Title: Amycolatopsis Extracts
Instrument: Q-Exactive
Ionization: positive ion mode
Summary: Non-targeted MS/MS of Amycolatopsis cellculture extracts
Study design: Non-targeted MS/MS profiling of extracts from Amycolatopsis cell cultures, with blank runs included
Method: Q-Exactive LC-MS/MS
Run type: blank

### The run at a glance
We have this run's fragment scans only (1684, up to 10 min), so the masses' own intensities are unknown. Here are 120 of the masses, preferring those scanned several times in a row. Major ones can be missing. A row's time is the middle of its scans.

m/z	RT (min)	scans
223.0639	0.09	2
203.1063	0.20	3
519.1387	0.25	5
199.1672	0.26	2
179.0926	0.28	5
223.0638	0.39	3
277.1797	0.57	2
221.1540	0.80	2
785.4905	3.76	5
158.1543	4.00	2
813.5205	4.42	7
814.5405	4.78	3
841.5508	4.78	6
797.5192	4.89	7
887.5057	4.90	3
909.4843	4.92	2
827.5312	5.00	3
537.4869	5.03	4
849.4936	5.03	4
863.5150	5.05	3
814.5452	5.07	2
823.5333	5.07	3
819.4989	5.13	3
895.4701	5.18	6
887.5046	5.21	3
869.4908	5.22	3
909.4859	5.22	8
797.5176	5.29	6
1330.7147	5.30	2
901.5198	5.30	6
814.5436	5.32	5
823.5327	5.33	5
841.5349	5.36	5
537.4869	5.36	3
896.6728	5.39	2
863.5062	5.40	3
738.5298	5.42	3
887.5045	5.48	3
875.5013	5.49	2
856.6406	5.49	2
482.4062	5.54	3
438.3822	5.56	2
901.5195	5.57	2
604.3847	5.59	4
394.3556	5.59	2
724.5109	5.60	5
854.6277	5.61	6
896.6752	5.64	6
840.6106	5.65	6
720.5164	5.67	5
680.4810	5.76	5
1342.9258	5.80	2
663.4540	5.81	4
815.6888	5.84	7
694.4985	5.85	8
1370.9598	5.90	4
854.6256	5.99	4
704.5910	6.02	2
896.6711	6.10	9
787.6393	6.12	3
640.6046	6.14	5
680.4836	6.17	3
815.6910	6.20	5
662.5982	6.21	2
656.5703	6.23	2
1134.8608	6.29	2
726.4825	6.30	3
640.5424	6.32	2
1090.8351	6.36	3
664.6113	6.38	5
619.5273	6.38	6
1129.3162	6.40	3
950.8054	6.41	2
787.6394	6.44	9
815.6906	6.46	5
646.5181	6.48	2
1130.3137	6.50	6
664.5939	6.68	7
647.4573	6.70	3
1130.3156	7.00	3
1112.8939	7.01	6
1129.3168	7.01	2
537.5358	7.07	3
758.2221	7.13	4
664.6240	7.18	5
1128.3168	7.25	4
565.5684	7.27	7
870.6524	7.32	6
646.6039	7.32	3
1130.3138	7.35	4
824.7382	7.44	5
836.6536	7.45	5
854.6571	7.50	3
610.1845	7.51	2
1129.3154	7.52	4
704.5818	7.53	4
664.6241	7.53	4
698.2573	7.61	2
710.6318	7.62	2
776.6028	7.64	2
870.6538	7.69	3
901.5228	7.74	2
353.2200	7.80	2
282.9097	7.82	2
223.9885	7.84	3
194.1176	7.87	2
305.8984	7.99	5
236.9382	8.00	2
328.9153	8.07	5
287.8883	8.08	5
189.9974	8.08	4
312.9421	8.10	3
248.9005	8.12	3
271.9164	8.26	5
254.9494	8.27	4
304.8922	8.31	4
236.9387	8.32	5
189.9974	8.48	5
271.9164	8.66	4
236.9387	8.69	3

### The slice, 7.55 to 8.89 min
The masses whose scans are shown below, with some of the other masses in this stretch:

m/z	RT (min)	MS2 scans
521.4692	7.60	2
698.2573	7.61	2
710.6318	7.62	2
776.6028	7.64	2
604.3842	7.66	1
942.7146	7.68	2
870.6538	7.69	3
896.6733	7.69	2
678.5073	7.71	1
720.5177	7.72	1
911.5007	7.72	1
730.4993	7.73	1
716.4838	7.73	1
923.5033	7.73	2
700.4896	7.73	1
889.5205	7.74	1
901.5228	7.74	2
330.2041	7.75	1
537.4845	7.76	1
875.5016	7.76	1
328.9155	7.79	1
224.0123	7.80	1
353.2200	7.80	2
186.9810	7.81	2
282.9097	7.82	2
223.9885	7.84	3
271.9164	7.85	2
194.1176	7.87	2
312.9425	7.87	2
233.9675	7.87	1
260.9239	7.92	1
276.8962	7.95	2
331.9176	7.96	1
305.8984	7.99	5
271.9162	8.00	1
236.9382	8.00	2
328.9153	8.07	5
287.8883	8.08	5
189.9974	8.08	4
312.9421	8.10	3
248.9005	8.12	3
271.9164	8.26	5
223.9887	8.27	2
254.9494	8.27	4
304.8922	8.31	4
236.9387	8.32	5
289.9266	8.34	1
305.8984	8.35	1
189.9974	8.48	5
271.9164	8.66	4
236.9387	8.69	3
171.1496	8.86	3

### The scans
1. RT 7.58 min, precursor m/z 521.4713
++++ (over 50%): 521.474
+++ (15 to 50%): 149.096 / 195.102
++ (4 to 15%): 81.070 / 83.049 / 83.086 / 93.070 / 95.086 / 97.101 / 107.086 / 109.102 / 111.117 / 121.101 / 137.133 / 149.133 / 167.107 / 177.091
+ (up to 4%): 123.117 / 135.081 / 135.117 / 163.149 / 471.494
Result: Small ions: 111.117 C8H15+, 97.101 C7H13+, 83.086 C6H11+. Candidate ion formulas, none certain: C32H61N2O3+, score 0.22. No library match.

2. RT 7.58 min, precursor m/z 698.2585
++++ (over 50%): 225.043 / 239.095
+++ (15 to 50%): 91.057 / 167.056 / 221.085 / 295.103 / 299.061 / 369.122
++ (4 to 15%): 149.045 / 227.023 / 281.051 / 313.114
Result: Likely siloxane background ion.

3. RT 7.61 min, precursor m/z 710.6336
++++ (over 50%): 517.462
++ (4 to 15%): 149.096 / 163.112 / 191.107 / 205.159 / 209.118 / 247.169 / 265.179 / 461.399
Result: Ion formula probably C43H84NO6+. This scan alone may not settle the call. Much of the strong signal is not assigned to this ion.

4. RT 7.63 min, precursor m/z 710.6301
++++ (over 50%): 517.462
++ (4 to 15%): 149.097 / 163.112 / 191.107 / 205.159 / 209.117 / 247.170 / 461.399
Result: Ion formula probably C43H84NO6+. This scan alone may not settle the call. Much of the strong signal is not assigned to this ion.

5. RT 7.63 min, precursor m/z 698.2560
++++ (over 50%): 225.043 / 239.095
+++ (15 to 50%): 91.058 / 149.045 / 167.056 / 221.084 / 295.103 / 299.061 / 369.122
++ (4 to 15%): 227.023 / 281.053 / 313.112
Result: Likely siloxane background ion.

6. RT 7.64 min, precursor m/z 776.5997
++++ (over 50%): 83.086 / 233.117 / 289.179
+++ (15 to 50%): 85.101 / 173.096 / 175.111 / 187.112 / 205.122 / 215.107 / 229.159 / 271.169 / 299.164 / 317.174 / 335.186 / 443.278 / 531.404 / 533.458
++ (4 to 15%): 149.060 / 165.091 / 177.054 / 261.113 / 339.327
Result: Small ions: 85.101 C6H13+, 83.086 C6H11+. No confident formula. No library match.

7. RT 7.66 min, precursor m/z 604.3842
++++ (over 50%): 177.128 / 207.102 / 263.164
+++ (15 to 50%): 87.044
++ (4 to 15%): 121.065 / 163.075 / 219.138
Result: Likely Cc1cc(CCC(=O)OCCOCCOCCOC(=O)CCc2cc(C)c(O)c(C(C)(C)C)c2)cc(C(C)(C)C)c1O (C34H50O8, [M+NH4]+). Class: Benzene and substituted derivatives.
Peak assignments: m/z 263.164 C16H23O3+ from *CCOC(=O)CCc1cc(C)c(O)c(C(C)(C)C)c1 | m/z 219.138 C14H19O2+ from *C(=O)CCc1cc(C)c(O)c(C(C)(C)C)c1 | m/z 207.102 C12H15O3+ | m/z 177.128 C12H17O+ from *Cc1cc(C)c(O)c(C(C)(C)C)c1 | m/z 163.075 C10H11O2+ | m/z 121.065 C8H9O+ | m/z 87.044 C4H7O2+
Chance of each structure for C34H50O8 [M+NH4]+: Cc1cc(CCC(=O)OCCOCCOCCOC(=O)CCc2cc(C)c(O)c(C(C)(C)C)c2)cc(C(C)(C)C)c1O: 0.84 | none of these: 0.16

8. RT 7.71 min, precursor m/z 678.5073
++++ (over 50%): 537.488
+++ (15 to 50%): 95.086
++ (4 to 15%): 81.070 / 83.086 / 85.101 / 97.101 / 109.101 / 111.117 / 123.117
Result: phosphatidylethanolamine; PE 31:0; C36H72NO8P; [M+H]+.
Peak assignments: m/z 537.488 C34H65O4+ | m/z 123.117 C9H15+ | m/z 111.117 C8H15+ | m/z 109.101 C8H13+ | m/z 97.101 C7H13+ | m/z 95.086 C7H11+ | m/z 85.101 C6H13+ | m/z 83.086 C6H11+ | m/z 81.070 C6H9+

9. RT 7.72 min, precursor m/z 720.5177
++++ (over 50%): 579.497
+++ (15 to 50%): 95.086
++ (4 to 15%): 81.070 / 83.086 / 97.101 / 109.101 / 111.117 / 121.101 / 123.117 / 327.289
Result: Composition C38H75NO9P+; not identified further. Class: Glycerophospholipids.
Peak assignments: m/z 579.497 C36H67O5+ | m/z 327.289 C20H39O3+ | m/z 123.117 C9H15+ | m/z 121.101 C9H13+ | m/z 111.117 C8H15+ | m/z 109.101 C8H13+ | m/z 97.101 C7H13+ | m/z 95.086 C7H11+ | m/z 83.086 C6H11+ | m/z 81.070 C6H9+

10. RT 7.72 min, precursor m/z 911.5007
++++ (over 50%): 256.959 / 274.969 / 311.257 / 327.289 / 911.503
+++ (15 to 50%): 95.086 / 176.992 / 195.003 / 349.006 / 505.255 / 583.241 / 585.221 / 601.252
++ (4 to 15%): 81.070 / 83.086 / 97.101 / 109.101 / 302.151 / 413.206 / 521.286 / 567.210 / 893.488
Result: Mass differences fit H2O to 893.488. Small ions: 97.101 C7H13+, 83.086 C6H11+. No confident formula. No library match.

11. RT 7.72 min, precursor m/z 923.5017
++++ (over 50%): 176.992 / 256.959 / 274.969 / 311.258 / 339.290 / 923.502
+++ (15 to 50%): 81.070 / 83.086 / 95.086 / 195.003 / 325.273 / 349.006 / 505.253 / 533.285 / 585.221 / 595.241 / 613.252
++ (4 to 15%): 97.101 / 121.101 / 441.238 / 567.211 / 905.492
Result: Ion C43H82NaO15P2+, likely [M+Na]+ of C43H82O15P2; structure open. Class: Glycerophospholipids. Another ion of the same compound would help confirm this.
Peak assignments: m/z 923.502 C43H82NaO15P2+ precursor | m/z 905.492 C43H80NaO14P2+ (H2O lost) | m/z 195.003 C3H9NaO6P+ | m/z 176.992 C3H7NaO5P+ | m/z 121.101 C9H13+ | m/z 97.101 C7H13+ | m/z 95.086 C7H11+ | m/z 83.086 C6H11+ | m/z 81.070 C6H9+

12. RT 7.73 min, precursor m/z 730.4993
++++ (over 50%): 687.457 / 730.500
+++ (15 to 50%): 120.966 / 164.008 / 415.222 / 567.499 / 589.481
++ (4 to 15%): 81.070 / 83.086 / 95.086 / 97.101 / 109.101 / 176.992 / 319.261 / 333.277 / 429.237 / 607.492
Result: Ion C37H74NNaO9P+, likely [M+Na]+ of C37H74NO9P; structure open. Class: Glycerophospholipids.
Peak assignments: m/z 730.500 C37H74NNaO9P+ precursor | m/z 687.457 C35H69NaO9P+ (C2H5N lost) | m/z 607.492 C35H68NaO6+ | m/z 589.481 C35H66NaO5+ | m/z 429.237 C20H39NaO6P+ | m/z 415.222 C19H37NaO6P+ | m/z 176.992 C3H7NaO5P+ | m/z 164.008 C2H8NNaO4P+ | m/z 109.101 C8H13+ | m/z 97.101 C7H13+ | m/z 95.086 C7H11+ | m/z 83.086 C6H11+ | m/z 81.070 C6H9+

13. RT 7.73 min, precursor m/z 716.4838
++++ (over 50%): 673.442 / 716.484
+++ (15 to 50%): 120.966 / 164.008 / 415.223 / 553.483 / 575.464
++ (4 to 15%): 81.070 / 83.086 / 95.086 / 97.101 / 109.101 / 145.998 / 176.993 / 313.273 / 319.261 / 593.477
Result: Ion C36H72NNaO9P+, likely [M+Na]+ of C36H72NO9P; structure open.
Peak assignments: m/z 716.484 C36H72NNaO9P+ precursor | m/z 673.442 C34H67NaO9P+ (C2H5N lost) | m/z 593.477 C34H66NaO6+ | m/z 575.464 C34H64NaO5+ | m/z 415.223 C19H37NaO6P+ | m/z 313.273 C19H37O3+ | m/z 176.993 C3H7NaO5P+ | m/z 164.008 C2H8NNaO4P+ | m/z 145.998 C2H6NNaO3P+ | m/z 109.101 C8H13+ | m/z 97.101 C7H13+ | m/z 95.086 C7H11+ | m/z 83.086 C6H11+ | m/z 81.070 C6H9+

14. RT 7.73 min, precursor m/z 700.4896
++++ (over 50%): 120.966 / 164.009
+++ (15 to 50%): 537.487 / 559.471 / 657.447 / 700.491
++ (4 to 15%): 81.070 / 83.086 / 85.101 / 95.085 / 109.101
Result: Comes out with scan 8, and the two masses fit one molecule, C36H72NO8P, as [M+H]+ there and [M+Na]+ here. [M+Na]+ of PE 31:0, C36H72NO8P. Another ion of the same compound would help confirm this.
Peak assignments: m/z 700.491 C36H72NNaO8P+ precursor | m/z 657.447 C34H67NaO8P+ (C2H5N lost) | m/z 559.471 C34H64NaO4+ | m/z 164.009 C2H8NNaO4P+ | m/z 109.101 C8H13+ | m/z 95.085 C7H11+ | m/z 85.101 C6H13+ | m/z 83.086 C6H11+ | m/z 81.070 C6H9+

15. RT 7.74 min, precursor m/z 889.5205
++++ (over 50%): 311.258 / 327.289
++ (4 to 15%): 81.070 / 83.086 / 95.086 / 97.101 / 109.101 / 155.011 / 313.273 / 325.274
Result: Small ions: 97.101 C7H13+, 83.086 C6H11+. No confident formula. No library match.

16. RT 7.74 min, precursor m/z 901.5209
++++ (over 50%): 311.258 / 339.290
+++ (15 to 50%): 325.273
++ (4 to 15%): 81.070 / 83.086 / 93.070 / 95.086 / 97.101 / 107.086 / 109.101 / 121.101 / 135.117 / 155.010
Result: Appears at about the same time as scan 11, and the two masses fit one molecule, C43H82O15P2, as [M+Na]+ there and [M+H]+ here. So this ion is probably C43H83O15P2+.
Peak assignments: m/z 339.290 C21H39O3+ | m/z 325.273 C20H37O3+ | m/z 311.258 C19H35O3+ | m/z 155.010 C3H8O5P+ | m/z 135.117 C10H15+ | m/z 121.101 C9H13+ | m/z 109.101 C8H13+ | m/z 107.086 C8H11+ | m/z 97.101 C7H13+ | m/z 95.086 C7H11+ | m/z 93.070 C7H9+ | m/z 83.086 C6H11+ | m/z 81.070 C6H9+

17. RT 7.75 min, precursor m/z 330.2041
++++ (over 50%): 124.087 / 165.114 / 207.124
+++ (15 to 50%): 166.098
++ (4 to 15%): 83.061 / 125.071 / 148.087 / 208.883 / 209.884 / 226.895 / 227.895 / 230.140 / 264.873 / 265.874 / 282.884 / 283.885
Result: Candidate ion formulas, none certain: C15H28N3O5+, score 0.50. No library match.

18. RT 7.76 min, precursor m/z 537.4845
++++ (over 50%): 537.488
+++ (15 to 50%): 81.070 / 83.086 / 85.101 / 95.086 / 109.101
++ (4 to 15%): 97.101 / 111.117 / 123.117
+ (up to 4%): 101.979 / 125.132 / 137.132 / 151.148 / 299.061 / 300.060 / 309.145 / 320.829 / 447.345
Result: Small ions: 125.132 C9H17+, 111.117 C8H15+, 97.101 C7H13+, 85.101 C6H13+, 83.086 C6H11+. Candidate ion formulas, none certain: C34H65O4+, score 0.20. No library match.

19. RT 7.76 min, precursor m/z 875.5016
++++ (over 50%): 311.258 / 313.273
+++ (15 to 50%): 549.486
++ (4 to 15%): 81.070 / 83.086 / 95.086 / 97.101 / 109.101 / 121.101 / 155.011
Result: Ion C41H81O15P2+, likely [M+H]+ of C41H80O15P2; structure open. Class: Glycerophospholipids.
Peak assignments: m/z 313.273 C19H37O3+ | m/z 311.258 C19H35O3+ | m/z 155.011 C3H8O5P+ | m/z 121.101 C9H13+ | m/z 109.101 C8H13+ | m/z 97.101 C7H13+ | m/z 95.086 C7H11+ | m/z 83.086 C6H11+ | m/z 81.070 C6H9+
Chance of each structure for C41H80O15P2 [M+H]+: CCCCCCC=CCCCCCCCC(=O)OCC(O)COP(=O)(O)OCC(O)COP(=O)(O)OCC(O)COC(=O)CCCCCCCCCCCCCCC: 0.21 | CCCCCCC=CCCCCCCCC(=O)OC(COC(=O)CCCCCCCCCCCCCCC)COP(=O)(O)OCC(O)COP(=O)(O)OCC(O)CO: 0.13 | none of these: 0.66

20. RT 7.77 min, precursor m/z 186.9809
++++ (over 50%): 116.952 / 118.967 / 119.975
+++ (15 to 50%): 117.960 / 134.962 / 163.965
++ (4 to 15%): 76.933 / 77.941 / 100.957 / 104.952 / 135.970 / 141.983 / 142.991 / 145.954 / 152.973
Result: Likely inorganic or metal-containing ion.

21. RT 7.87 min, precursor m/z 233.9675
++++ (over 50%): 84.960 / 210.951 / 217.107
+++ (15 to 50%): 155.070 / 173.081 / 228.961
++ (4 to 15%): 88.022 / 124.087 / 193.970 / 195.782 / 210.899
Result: Likely inorganic or metal-containing ion.

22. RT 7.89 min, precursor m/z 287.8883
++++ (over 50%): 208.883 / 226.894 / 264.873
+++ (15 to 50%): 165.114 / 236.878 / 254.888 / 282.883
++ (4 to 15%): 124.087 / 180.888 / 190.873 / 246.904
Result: Likely inorganic or metal-containing ion.

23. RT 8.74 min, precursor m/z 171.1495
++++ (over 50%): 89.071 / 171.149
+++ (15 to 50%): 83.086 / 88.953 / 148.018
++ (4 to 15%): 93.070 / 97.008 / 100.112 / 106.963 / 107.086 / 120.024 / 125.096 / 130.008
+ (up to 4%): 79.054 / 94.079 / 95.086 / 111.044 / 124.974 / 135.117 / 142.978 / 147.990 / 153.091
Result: Ion C9H19N2O+, likely [M+H]+ of C9H18N2O; structure open.
Peak assignments: m/z 171.149 C9H19N2O+ precursor | m/z 125.096 C8H13O+ (CH6N2 lost) | m/z 107.086 C8H11+ | m/z 100.112 C6H14N+ (C3H5NO lost) | m/z 95.086 C7H11+ (C2H8N2O lost) | m/z 93.070 C7H9+ | m/z 89.071 C3H9N2O+ (C6H10 lost) | m/z 83.086 C6H11+ (C3H8N2O lost) | m/z 79.054 C6H7+

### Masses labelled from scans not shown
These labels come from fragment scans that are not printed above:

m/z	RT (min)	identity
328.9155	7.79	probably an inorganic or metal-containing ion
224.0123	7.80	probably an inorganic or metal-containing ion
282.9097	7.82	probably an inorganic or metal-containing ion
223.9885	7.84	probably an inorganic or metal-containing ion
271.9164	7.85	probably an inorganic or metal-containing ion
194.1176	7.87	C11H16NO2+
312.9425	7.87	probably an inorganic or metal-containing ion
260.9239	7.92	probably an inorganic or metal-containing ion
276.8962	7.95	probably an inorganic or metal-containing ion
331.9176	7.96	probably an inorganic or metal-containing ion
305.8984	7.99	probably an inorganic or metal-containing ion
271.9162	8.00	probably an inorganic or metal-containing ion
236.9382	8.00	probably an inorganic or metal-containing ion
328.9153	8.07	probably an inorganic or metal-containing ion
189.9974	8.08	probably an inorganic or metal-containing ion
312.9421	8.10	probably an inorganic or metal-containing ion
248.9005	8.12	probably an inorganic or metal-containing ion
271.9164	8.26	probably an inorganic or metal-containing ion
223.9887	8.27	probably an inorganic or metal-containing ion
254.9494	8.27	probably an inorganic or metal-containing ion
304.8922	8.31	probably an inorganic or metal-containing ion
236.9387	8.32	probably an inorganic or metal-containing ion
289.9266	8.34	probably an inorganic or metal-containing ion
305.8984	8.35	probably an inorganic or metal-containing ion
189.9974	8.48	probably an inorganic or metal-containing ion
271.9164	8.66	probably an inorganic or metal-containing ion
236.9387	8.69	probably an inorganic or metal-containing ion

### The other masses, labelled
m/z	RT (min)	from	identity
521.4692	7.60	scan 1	unknown
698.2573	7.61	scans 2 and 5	probably a siloxane background ion
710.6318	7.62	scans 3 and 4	tentatively C43H84NO6+ (the spectrum may be mixed)
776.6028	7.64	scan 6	unknown
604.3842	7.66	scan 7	likely Cc1cc(CCC(=O)OCCOCCOCCOC(=O)CCc2cc(C)c(O)c(C(C)(C)C)c2)cc(C(C)(C)C)c1O, C34H50O8 [M+NH4]+, usually a lab contaminant
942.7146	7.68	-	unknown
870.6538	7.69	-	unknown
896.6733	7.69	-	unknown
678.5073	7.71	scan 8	PE 31:0, C36H72NO8P [M+H]+
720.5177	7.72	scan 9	C38H75NO9P+
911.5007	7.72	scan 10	unknown
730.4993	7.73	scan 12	probably C37H74NO9P [M+Na]+
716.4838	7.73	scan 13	probably C36H72NO9P [M+Na]+
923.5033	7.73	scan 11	probably C43H82O15P2 [M+Na]+
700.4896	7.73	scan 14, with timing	probably [M+Na]+ of the molecule that gives 678.5073 (PE 31:0)
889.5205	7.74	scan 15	unknown
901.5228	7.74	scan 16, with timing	probably [M+H]+ of the molecule that gives 923.5033 (C43H82O15P2)
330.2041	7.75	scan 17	unknown
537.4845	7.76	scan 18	unknown
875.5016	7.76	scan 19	probably C41H80O15P2 [M+H]+
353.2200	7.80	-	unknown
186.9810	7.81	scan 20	probably an inorganic or metal-containing ion
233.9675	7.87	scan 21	probably an inorganic or metal-containing ion
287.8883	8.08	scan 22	probably an inorganic or metal-containing ion
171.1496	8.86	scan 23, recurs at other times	probably C9H18N2O [M+H]+ (perhaps background, or a peak's tail)

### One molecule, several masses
- At 7.71 min, 2 masses probably come from one molecule, PE 31:0 (C36H72NO8P): 678.5073 [M+H]+ and 700.4896 [M+Na]+.
- At 7.73 min, 2 masses probably come from one molecule, C43H82O15P2: 923.5033 [M+Na]+ and 901.5228 [M+H]+.